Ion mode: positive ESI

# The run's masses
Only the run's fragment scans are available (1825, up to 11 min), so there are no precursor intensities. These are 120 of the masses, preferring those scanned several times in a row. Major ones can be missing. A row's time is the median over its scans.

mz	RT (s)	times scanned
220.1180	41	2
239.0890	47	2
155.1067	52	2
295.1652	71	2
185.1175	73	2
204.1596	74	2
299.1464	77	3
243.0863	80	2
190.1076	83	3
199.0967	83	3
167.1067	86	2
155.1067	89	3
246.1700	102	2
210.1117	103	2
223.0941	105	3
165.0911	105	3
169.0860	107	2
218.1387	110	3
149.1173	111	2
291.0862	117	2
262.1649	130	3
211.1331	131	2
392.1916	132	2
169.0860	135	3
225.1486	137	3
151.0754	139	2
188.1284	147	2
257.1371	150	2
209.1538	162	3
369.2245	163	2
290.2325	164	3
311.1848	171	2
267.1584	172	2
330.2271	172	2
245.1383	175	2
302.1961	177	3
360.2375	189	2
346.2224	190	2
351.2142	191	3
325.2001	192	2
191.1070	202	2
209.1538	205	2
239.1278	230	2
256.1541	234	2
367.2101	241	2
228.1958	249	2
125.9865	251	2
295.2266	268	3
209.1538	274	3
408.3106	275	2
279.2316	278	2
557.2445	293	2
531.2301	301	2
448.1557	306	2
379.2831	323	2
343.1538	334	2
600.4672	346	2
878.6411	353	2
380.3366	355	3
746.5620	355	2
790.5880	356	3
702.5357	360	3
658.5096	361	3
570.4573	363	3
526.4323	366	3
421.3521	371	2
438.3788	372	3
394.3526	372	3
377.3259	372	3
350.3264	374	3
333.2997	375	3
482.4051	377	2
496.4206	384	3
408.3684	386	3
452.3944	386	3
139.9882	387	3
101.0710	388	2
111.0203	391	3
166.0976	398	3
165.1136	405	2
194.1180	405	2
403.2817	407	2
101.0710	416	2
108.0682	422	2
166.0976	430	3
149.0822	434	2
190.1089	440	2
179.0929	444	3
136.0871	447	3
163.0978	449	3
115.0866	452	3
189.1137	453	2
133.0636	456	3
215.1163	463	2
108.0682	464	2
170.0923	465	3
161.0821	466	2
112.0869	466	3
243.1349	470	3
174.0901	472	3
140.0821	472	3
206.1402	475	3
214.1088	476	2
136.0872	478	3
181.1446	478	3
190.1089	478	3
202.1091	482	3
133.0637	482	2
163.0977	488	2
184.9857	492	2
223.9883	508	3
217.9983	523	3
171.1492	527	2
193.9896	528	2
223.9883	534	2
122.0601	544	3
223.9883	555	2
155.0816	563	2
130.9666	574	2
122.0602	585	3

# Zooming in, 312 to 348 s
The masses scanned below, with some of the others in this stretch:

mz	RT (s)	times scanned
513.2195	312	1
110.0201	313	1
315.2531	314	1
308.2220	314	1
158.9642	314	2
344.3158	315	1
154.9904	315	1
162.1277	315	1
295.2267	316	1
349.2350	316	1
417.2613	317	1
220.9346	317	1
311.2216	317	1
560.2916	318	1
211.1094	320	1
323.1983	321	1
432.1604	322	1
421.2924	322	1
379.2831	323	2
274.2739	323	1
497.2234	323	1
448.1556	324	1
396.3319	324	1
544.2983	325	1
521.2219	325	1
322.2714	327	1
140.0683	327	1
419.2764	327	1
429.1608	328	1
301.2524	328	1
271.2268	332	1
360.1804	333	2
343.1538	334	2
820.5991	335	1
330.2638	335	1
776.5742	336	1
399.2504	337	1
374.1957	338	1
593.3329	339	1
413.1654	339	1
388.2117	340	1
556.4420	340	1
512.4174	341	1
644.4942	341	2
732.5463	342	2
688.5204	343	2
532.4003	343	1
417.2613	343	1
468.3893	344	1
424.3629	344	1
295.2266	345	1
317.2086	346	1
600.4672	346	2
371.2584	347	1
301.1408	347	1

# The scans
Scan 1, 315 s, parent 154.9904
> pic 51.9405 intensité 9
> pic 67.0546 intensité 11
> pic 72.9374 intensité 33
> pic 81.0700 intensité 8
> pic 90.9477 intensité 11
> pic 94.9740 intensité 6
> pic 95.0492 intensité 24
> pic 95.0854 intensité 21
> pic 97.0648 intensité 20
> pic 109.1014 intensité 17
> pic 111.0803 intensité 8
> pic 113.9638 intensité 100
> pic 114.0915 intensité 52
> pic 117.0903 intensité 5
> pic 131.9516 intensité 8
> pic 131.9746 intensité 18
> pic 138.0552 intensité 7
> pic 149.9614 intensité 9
Probably not a sample metabolite as such: iron adduct ion, FeC4H7N2O+. Estimated probability 0.96.

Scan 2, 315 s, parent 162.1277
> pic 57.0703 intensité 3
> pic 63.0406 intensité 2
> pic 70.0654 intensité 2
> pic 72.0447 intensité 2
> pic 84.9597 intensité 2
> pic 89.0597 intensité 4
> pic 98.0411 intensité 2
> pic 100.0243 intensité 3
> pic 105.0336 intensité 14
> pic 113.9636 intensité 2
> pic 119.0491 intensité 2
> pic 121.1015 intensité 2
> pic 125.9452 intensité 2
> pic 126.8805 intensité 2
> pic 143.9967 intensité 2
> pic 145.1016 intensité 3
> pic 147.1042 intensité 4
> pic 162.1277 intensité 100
Ion formula probably C11H16N+. This spectrum alone may not be enough to confirm it.

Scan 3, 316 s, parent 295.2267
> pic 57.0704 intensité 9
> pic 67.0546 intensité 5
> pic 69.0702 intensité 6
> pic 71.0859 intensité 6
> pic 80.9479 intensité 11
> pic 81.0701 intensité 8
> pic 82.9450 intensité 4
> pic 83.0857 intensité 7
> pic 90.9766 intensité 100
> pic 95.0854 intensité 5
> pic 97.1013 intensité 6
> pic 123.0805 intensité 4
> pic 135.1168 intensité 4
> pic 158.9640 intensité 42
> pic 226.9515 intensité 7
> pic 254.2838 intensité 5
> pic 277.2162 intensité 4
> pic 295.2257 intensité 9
Ion C18H31O3+, likely [M+H]+ of C18H30O3; structure open. Some main peaks are unassigned, so the spectrum may be mixed.

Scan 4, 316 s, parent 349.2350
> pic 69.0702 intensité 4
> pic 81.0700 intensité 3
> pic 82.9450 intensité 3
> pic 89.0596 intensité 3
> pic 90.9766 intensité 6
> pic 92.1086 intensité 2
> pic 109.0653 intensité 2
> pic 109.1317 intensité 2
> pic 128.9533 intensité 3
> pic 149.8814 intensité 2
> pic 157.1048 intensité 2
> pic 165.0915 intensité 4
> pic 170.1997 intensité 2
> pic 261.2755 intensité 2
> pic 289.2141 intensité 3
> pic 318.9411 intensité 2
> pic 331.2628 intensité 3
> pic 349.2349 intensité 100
Ion formula probably C19H34NaO4+. Possibly formed in the source.

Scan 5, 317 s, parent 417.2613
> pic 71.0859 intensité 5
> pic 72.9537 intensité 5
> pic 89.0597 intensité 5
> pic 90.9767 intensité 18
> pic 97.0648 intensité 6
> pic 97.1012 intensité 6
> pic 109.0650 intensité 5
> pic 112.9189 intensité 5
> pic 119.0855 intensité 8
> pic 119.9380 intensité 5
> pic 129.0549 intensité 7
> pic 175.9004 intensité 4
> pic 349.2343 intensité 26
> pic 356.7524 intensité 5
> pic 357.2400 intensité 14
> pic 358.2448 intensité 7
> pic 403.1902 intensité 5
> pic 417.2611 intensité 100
Ion formula probably C23H38NaO5+. Estimated probability 0.70.
Fragment ions:
417.2611: precursor
357.2400: C21H34NaO3+
349.2343: C19H34NaO4+
129.0549: C6H9O3+
119.0855: C9H11+
109.0650: C7H9O+
97.1012: C7H13+
97.0648: C6H9O+
71.0859: C5H11+

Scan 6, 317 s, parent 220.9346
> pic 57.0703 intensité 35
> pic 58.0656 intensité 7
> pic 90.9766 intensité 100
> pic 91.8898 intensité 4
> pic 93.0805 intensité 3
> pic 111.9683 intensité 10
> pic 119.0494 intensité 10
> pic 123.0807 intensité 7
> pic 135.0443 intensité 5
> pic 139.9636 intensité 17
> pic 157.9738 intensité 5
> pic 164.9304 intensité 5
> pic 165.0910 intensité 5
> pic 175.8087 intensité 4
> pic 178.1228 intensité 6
Likely inorganic or metal-containing ion. This scan alone may not settle the call. Estimated probability 0.78.

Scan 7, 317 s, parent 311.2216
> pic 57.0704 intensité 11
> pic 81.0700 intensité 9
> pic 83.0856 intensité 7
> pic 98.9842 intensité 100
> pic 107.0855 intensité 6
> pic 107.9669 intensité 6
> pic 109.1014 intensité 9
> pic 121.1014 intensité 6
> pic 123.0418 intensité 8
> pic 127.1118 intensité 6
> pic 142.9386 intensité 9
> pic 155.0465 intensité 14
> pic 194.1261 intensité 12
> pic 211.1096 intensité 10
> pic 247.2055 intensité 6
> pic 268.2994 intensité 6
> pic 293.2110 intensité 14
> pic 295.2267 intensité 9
Ion formula C18H31O4+; adduct and structure open. This scan alone may not settle the call. Some main peaks are unassigned, so the spectrum may be mixed.

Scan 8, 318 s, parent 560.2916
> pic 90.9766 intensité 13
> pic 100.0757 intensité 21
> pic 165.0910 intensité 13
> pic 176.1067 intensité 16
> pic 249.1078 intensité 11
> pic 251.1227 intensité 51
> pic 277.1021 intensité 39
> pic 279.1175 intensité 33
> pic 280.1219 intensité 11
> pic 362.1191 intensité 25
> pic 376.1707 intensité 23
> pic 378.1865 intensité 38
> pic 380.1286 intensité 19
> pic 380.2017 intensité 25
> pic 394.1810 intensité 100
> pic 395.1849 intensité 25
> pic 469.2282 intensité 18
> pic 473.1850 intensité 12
Losses from the precursor: C3H9NO2 to 469.2282. Low-mass fragments fit 100.0757 C5H10NO+. No confident formula. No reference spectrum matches.

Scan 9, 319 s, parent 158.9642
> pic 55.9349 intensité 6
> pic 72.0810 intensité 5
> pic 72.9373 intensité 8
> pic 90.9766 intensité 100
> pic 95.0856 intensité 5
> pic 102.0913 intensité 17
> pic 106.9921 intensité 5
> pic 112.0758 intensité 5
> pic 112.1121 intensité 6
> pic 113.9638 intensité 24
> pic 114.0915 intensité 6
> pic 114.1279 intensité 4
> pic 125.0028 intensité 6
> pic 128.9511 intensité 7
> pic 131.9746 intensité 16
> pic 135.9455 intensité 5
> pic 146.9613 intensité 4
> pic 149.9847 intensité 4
Likely salt cluster ion. This scan alone may not settle the call. Estimated probability 0.78.

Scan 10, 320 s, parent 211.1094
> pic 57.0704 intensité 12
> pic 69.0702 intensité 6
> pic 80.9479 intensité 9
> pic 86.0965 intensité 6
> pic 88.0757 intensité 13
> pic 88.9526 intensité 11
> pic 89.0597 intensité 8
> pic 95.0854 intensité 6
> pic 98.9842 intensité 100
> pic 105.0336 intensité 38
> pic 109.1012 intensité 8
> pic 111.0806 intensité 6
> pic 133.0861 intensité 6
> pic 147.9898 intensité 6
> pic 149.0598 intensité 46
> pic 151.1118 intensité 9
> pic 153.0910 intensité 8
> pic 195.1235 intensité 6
Ion formula probably C8H20O4P+. Estimated probability 0.71. Class: Organic phosphoric acids and derivatives.
Fragment ions:
111.0806: C7H11O+
109.1012: C8H13+
98.9842: H4O4P+
95.0854: C7H11+
69.0702: C5H9+
57.0704: C4H9+

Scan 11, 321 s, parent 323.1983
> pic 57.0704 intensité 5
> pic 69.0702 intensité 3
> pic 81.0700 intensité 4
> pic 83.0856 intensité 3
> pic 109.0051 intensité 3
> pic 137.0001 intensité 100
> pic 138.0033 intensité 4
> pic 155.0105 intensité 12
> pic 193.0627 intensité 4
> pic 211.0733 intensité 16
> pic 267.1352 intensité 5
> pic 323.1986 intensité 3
Likely butyl 3-dibutoxyphosphorylpropanoate, CCCCOC(=O)CCP(=O)(OCCCC)OCCCC (C15H31O5P, [M+H]+). Estimated probability 0.71.
Fragment ions:
323.1986: precursor
267.1352: C11H24O5P+
211.0733: C7H16O5P+
155.0105: C3H8O5P+
137.0001: C3H6O4P+
57.0704: C4H9+ from *CCCC
Candidates for C15H31O5P [M+H]+, with the chance of each:
butyl 3-dibutoxyphosphorylpropanoate, CCCCOC(=O)CCP(=O)(OCCCC)OCCCC, p=71%
something else, p=29%

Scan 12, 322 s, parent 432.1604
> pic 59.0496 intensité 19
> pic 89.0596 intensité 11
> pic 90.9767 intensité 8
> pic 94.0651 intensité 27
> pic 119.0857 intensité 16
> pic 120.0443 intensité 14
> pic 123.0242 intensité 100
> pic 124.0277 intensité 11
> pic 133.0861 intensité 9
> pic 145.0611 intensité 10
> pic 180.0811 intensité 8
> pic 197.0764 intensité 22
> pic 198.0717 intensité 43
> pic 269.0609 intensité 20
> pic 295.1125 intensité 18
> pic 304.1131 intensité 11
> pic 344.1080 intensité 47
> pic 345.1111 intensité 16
Ion formula probably C26H23FNO4+. Estimated probability 0.67.
Fragment ions:
269.0609: C16H10FO3+
198.0717: C13H9FN+
197.0764: C14H10F+
123.0242: C7H4FO+
120.0443: C7H6NO+
119.0857: C9H11+
94.0651: C6H8N+
59.0496: C3H7O+
Candidates, with the chance of each:
CC(C)C(=O)C1(C(=O)Nc2ccccc2)OC1(C(=O)c1ccc(F)cc1)c1ccccc1 as [M+H]+, p=24%
CC(C)C1(O)OC(O)(c2ccc(F)cc2)C2(c3ccccc3)OC12C(=O)Nc1ccccc1 as [M+H-H2O]+, p=4%
something else, p=72%

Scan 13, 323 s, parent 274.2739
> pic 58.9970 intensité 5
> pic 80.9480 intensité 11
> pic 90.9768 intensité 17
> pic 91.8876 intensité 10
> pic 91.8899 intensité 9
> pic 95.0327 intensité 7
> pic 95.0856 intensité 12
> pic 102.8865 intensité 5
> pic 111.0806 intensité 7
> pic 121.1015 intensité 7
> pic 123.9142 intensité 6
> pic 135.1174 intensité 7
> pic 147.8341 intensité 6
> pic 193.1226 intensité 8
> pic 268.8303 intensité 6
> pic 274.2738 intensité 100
Ion formula probably C16H36NO2+. This scan alone may not settle the call.

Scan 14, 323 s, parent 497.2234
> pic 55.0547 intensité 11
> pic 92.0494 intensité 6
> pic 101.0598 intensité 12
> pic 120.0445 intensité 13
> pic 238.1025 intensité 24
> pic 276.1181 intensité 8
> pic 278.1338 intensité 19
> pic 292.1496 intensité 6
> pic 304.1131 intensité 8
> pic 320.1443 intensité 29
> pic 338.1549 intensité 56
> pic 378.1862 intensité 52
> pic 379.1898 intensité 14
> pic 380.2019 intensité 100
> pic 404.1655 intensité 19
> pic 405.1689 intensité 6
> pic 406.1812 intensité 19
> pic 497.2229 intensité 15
Ion C31H30FN2O3+, likely [M+H]+ of C31H29FN2O3; structure open. Estimated probability 0.76.
Fragment ions:
497.2229: precursor
292.1496: C20H19FN+
278.1338: C19H17FN+
276.1181: C19H15FN+
238.1025: C16H13FN+
120.0445: C7H6NO+
101.0598: C5H9O2+
92.0494: C6H6N+
55.0547: C4H7+

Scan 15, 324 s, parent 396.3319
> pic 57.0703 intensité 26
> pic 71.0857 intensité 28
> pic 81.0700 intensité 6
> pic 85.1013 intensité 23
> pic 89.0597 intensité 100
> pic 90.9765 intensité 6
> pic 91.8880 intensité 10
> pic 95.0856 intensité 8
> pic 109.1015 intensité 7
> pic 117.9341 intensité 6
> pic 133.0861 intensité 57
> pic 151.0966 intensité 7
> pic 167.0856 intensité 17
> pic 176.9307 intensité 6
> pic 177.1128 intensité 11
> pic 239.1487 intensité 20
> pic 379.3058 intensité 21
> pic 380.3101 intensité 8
Ion C20H46NO6+, likely [M+NH4]+ of C20H42O6; structure open. Estimated probability 0.94.
Fragment ions:
379.3058: C20H43O6+
239.1487: C10H23O6+
177.1128: C8H17O4+
151.0966: C6H15O4+
133.0861: C6H13O3+
109.1015: C8H13+
95.0856: C7H11+
89.0597: C4H9O2+
85.1013: C6H13+
81.0700: C6H9+
71.0857: C5H11+
57.0703: C4H9+
Candidates for C20H42O6 [M+NH4]+, with the chance of each:
2-[2-[2-[2-(2-decoxyethoxy)ethoxy]ethoxy]ethoxy]ethanol, CCCCCCCCCCOCCOCCOCCOCCOCCO, p=52%
CCCCC(C)CCCCOCCOCCOCCOCCOCCO, p=6%
CCCCCCC(C)CCOCCOCCOCCOCCOCCO, p=5%
CC(C)CCCCCCCOCCOCCOCCOCCOCCO, p=4%
CCCCCC(C)CCCOCCOCCOCCOCCOCCO, p=4%
something else, p=29%

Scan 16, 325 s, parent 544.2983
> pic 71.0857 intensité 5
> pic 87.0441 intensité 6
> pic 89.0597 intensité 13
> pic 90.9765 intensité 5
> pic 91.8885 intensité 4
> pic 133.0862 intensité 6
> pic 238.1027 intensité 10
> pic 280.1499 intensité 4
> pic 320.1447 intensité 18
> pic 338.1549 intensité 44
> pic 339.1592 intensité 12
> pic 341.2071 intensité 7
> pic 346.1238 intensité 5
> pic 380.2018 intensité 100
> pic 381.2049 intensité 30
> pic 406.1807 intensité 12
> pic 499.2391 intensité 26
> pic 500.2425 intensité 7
Low-mass fragments fit 133.0862 C6H13O3+, 89.0597 C4H9O2+, 87.0441 C4H7O2+. No confident formula. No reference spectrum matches.

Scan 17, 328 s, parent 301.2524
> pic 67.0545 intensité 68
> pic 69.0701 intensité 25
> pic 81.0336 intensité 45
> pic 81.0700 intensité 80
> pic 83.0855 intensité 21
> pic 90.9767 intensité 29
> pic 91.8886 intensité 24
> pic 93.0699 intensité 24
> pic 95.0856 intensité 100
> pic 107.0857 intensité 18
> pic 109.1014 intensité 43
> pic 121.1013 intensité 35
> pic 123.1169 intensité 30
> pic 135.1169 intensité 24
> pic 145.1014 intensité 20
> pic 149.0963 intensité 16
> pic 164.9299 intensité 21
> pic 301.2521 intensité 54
Ion formula C21H33O+; adduct and structure open. Estimated probability 0.99.
Fragment ions:
301.2521: precursor
149.0963: C10H13O+
145.1014: C11H13+
135.1169: C10H15+
123.1169: C9H15+
121.1013: C9H13+
109.1014: C8H13+
107.0857: C8H11+
95.0856: C7H11+
93.0699: C7H9+
83.0855: C6H11+
81.0700: C6H9+
81.0336: C5H5O+
69.0701: C5H9+
67.0545: C5H7+

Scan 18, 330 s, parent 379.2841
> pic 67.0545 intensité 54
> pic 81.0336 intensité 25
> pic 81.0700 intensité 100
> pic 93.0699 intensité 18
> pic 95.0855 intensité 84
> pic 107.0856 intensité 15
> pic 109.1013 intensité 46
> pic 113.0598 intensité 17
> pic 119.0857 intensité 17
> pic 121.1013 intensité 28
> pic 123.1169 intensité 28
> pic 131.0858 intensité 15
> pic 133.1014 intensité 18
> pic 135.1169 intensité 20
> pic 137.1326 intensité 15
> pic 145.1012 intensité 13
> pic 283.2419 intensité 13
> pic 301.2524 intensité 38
Ion C23H39O4+, likely [M+H]+ of C23H38O4; structure open. Estimated probability 0.83.
Fragment ions:
301.2524: C21H33O+
283.2419: C21H31+
145.1012: C11H13+
137.1326: C10H17+
135.1169: C10H15+
133.1014: C10H13+
131.0858: C10H11+
123.1169: C9H15+
121.1013: C9H13+
119.0857: C9H11+
113.0598: C6H9O2+
109.1013: C8H13+
107.0856: C8H11+
95.0855: C7H11+
93.0699: C7H9+
81.0700: C6H9+
81.0336: C5H5O+
67.0545: C5H7+
Candidates for C23H38O4 [M+H]+, with the chance of each:
Persenone A, CCCCCC=CCC=CCCCCCC=CC(=O)CC(O)COC(C)=O, p=18%
something else, p=82%

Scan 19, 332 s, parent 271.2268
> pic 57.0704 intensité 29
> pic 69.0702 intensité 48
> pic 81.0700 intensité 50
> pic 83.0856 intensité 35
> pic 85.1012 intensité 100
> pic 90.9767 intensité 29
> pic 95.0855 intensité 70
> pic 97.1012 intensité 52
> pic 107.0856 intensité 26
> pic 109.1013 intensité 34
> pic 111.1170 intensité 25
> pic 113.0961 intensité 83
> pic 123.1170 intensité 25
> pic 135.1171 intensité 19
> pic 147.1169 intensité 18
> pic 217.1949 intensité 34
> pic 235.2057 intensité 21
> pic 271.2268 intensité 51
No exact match. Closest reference: 9,10-Dihydroxystearic acid, CCCCCCCCC(O)C(O)CCCCCCCC(=O)O ([M+H-H2O]+ 299.2581), shifted by -28.0313 (-C2H4). (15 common, 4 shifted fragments) Ion formula C16H31O3+. The formula is firmer than the structure.
Fragment ions:
271.2268: precursor
235.2057: C16H27O+
217.1949: C16H25+
147.1169: C11H15+
123.1170: C9H15+
113.0961: C7H13O+
111.1170: C8H15+
109.1013: C8H13+
97.1012: C7H13+
95.0855: C7H11+
85.1012: C6H13+
83.0856: C6H11+
81.0700: C6H9+
69.0702: C5H9+
57.0704: C4H9+

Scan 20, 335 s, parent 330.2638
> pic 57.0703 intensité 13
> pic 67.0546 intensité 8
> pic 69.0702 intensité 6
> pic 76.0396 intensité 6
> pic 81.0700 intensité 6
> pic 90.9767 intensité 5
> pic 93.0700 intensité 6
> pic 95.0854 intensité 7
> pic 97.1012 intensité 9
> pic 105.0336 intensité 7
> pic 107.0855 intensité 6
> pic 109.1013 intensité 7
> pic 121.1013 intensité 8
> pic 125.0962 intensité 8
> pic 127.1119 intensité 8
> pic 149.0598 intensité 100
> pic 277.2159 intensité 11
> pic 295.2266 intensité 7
Ion formula C18H36NO4+; adduct and structure open. Estimated probability 0.99.
Fragment ions:
295.2266: C18H31O3+
277.2159: C18H29O2+
149.0598: C9H9O2+
127.1119: C8H15O+
125.0962: C8H13O+
121.1013: C9H13+
109.1013: C8H13+
107.0855: C8H11+
105.0336: C7H5O+
97.1012: C7H13+
95.0854: C7H11+
93.0700: C7H9+
81.0700: C6H9+
76.0396: C2H6NO2+
69.0702: C5H9+
67.0546: C5H7+
57.0703: C4H9+

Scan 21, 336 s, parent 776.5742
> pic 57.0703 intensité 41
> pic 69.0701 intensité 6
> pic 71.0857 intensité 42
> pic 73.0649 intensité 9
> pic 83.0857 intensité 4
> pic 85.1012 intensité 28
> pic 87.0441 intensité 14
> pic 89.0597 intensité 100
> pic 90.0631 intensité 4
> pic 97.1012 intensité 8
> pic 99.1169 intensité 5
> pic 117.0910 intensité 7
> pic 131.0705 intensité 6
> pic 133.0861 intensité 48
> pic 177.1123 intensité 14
Ion C38H82NO14+, likely [M+NH4]+ of C38H78O14; structure open. Estimated probability 0.93. Class: Organooxygen compounds.
Fragment ions:
177.1123: C8H17O4+
133.0861: C6H13O3+
131.0705: C6H11O3+
117.0910: C6H13O2+
99.1169: C7H15+
97.1012: C7H13+
89.0597: C4H9O2+
87.0441: C4H7O2+
85.1012: C6H13+
73.0649: C4H9O+
71.0857: C5H11+
69.0701: C5H9+
57.0703: C4H9+
Candidates for C38H78O14 [M+NH4]+, with the chance of each:
CCCCCCCCCCCCOCCOCCOCCOCCOCCOCCOCCOCCOCCOCCOCCOCCOCCO, p=47%
something else, p=53%

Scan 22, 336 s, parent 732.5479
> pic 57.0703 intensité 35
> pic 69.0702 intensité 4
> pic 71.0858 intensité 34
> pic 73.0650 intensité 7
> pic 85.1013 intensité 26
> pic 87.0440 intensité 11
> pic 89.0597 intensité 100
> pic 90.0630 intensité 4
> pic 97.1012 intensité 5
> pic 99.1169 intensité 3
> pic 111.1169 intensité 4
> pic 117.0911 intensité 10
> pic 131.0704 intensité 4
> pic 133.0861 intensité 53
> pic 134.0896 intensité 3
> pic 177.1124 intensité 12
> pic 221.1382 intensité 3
Ion C36H78NO13+, likely [M+NH4]+ of C36H74O13; structure open. Estimated probability 0.91.
Fragment ions:
177.1124: C8H17O4+
133.0861: C6H13O3+
117.0911: C6H13O2+
97.1012: C7H13+
89.0597: C4H9O2+
87.0440: C4H7O2+
85.1013: C6H13+
73.0650: C4H9O+
71.0858: C5H11+
57.0703: C4H9+
Candidates for C36H74O13 [M+NH4]+, with the chance of each:
CCCCCCCCCCCCOCCOCCOCCOCCOCCOCCOCCOCCOCCOCCOCCOCCO, p=46%
something else, p=54%

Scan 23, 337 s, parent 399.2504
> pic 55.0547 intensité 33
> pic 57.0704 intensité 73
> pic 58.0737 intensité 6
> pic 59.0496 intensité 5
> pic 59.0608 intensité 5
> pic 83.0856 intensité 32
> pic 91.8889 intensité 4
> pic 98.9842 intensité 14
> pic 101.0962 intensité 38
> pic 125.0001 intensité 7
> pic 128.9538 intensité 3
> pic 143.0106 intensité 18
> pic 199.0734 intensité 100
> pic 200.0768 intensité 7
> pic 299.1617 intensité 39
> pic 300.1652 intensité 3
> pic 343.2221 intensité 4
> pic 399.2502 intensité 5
[M+H]+ of C18H39O7P: Tri(butoxyethyl)phosphate, CCCCOCCOP(=O)(OCCOCCCC)OCCOCCCC. Estimated probability 0.96.
Fragment ions:
399.2502: precursor
299.1617: C12H28O6P+ from *OP(=O)(OCCOCCCC)OCCOCCCC
199.0734: C6H16O5P+
143.0106: C2H8O5P+
125.0001: C2H6O4P+
101.0962: C6H13O+ from *CCOCCCC
98.9842: H4O4P+
83.0856: C6H11+
59.0496: C3H7O+
57.0704: C4H9+ from *CCCC
55.0547: C4H7+
Candidates for C18H39O7P [M+H]+, with the chance of each:
Tri(butoxyethyl)phosphate, CCCCOCCOP(=O)(OCCOCCCC)OCCOCCCC, p=96%
something else, p=4%

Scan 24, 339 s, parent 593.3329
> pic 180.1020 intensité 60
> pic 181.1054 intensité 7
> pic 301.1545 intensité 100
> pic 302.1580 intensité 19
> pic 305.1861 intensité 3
Ion formula C33H45N4O6+; adduct and structure open. Estimated probability 1.00.
Fragment ions:
301.1545: C17H21N2O3+
180.1020: C10H14NO2+

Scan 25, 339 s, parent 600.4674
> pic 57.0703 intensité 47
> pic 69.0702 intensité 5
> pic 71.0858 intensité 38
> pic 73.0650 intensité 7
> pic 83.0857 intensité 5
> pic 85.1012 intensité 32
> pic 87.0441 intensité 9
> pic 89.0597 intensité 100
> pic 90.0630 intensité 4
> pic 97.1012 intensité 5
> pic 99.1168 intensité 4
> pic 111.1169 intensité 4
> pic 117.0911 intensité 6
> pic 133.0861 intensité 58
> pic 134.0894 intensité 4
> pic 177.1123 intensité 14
C30H62O10, seen as [M+NH4]+. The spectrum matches Polidocanol, CCCCCCCCCCCCOCCOCCOCCOCCOCCOCCOCCOCCOCCO (MSI level 2). Chain isomers are possible.
Fragment ions:
177.1123: C8H17O4+
133.0861: C6H13O3+
117.0911: C6H13O2+
111.1169: C8H15+
99.1168: C7H15+
97.1012: C7H13+
89.0597: C4H9O2+
87.0441: C4H7O2+
85.1012: C6H13+
83.0857: C6H11+
73.0650: C4H9O+
71.0858: C5H11+
69.0702: C5H9+
57.0703: C4H9+

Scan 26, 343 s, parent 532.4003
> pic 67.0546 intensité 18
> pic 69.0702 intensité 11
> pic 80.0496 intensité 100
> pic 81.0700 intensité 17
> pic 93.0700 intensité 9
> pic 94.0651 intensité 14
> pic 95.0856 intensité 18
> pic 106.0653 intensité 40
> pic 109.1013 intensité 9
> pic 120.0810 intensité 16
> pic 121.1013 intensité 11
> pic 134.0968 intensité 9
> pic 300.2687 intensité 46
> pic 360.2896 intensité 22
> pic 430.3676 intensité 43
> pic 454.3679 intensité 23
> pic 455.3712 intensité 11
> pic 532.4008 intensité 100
Level 4: C32H54NO5+.
Fragment ions:
532.4008: precursor
454.3679: C30H48NO2+
430.3676: C28H48NO2+
360.2896: C23H38NO2+
300.2687: C21H34N+
134.0968: C9H12N+
121.1013: C9H13+
120.0810: C8H10N+
109.1013: C8H13+
106.0653: C7H8N+
95.0856: C7H11+
94.0651: C6H8N+
93.0700: C7H9+
81.0700: C6H9+
80.0496: C5H6N+
69.0702: C5H9+
67.0546: C5H7+

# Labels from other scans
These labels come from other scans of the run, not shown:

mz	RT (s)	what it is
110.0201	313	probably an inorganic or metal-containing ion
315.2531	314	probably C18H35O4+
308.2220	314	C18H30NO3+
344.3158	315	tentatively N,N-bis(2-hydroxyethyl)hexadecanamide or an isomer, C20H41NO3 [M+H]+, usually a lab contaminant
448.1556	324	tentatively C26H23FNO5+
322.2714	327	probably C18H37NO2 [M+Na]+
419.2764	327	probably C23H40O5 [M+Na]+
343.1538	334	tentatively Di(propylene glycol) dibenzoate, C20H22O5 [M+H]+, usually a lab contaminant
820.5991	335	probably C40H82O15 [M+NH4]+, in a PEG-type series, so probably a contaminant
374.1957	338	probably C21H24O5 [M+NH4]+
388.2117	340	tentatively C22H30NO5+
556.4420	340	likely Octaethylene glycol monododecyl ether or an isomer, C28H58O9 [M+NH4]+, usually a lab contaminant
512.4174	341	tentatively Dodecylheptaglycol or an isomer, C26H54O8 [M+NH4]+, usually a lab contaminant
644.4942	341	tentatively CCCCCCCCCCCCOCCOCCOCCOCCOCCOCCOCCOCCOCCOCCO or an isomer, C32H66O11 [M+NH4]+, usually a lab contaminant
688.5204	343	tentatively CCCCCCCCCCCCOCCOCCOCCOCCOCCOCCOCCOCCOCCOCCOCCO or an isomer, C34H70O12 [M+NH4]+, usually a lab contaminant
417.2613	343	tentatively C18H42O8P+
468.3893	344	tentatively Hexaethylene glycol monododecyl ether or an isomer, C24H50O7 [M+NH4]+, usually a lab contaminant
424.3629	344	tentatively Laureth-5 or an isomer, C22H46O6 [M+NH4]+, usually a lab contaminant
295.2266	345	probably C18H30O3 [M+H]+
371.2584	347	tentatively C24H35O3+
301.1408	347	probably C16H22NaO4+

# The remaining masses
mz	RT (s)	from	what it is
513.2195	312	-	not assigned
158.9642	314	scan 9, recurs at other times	probably a salt cluster ion (perhaps background, or a peak's tail)
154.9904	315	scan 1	probably an iron adduct ion
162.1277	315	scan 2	tentatively C11H16N+
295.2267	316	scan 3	probably C18H30O3 [M+H]+ (the spectrum may be mixed)
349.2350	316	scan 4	tentatively C19H34NaO4+
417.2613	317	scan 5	tentatively C23H38NaO5+
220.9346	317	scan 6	probably an inorganic or metal-containing ion
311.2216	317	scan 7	probably C18H31O4+ (the spectrum may be mixed)
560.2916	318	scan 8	not assigned
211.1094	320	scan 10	tentatively C8H20O4P+
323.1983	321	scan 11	likely butyl 3-dibutoxyphosphorylpropanoate, C15H31O5P [M+H]+, usually a lab contaminant
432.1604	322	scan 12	tentatively C26H23FNO4+
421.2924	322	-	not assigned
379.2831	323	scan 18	probably C23H38O4 [M+H]+
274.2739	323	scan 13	tentatively C16H36NO2+
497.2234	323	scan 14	probably C31H29FN2O3 [M+H]+
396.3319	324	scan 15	probably C20H42O6 [M+NH4]+
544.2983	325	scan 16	not assigned
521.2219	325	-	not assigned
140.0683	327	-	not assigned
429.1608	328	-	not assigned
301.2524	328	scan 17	C21H33O+
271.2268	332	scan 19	C16H31O3+
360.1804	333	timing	probably [M+NH4]+ of the molecule that gives 343.1538 (tentatively Di(propylene glycol) dibenzoate), usually a lab contaminant
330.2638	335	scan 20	C18H36NO4+
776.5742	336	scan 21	probably C38H78O14 [M+NH4]+, in a PEG-type series, so probably a contaminant
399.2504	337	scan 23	Tri(butoxyethyl)phosphate, C18H39O7P [M+H]+, usually a lab contaminant
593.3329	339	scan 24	C33H45N4O6+
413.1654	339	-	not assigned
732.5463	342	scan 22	probably C36H74O13 [M+NH4]+, in a PEG-type series, so probably a contaminant
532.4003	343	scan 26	C32H54NO5+
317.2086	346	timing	probably [M+Na]+ of the molecule that gives 295.2266 (C18H30O3)
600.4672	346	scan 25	putatively Polidocanol or an isomer, C30H62O10 [M+NH4]+, usually a lab contaminant

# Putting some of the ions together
- At 334 s, 2 masses probably come from one molecule, tentatively Di(propylene glycol) dibenzoate (C20H22O5), usually a lab contaminant: 343.1538 [M+H]+ and 360.1804 [M+NH4]+.
- At 345 s, 2 masses probably come from one molecule, C18H30O3: 295.2266 [M+H]+ and 317.2086 [M+Na]+.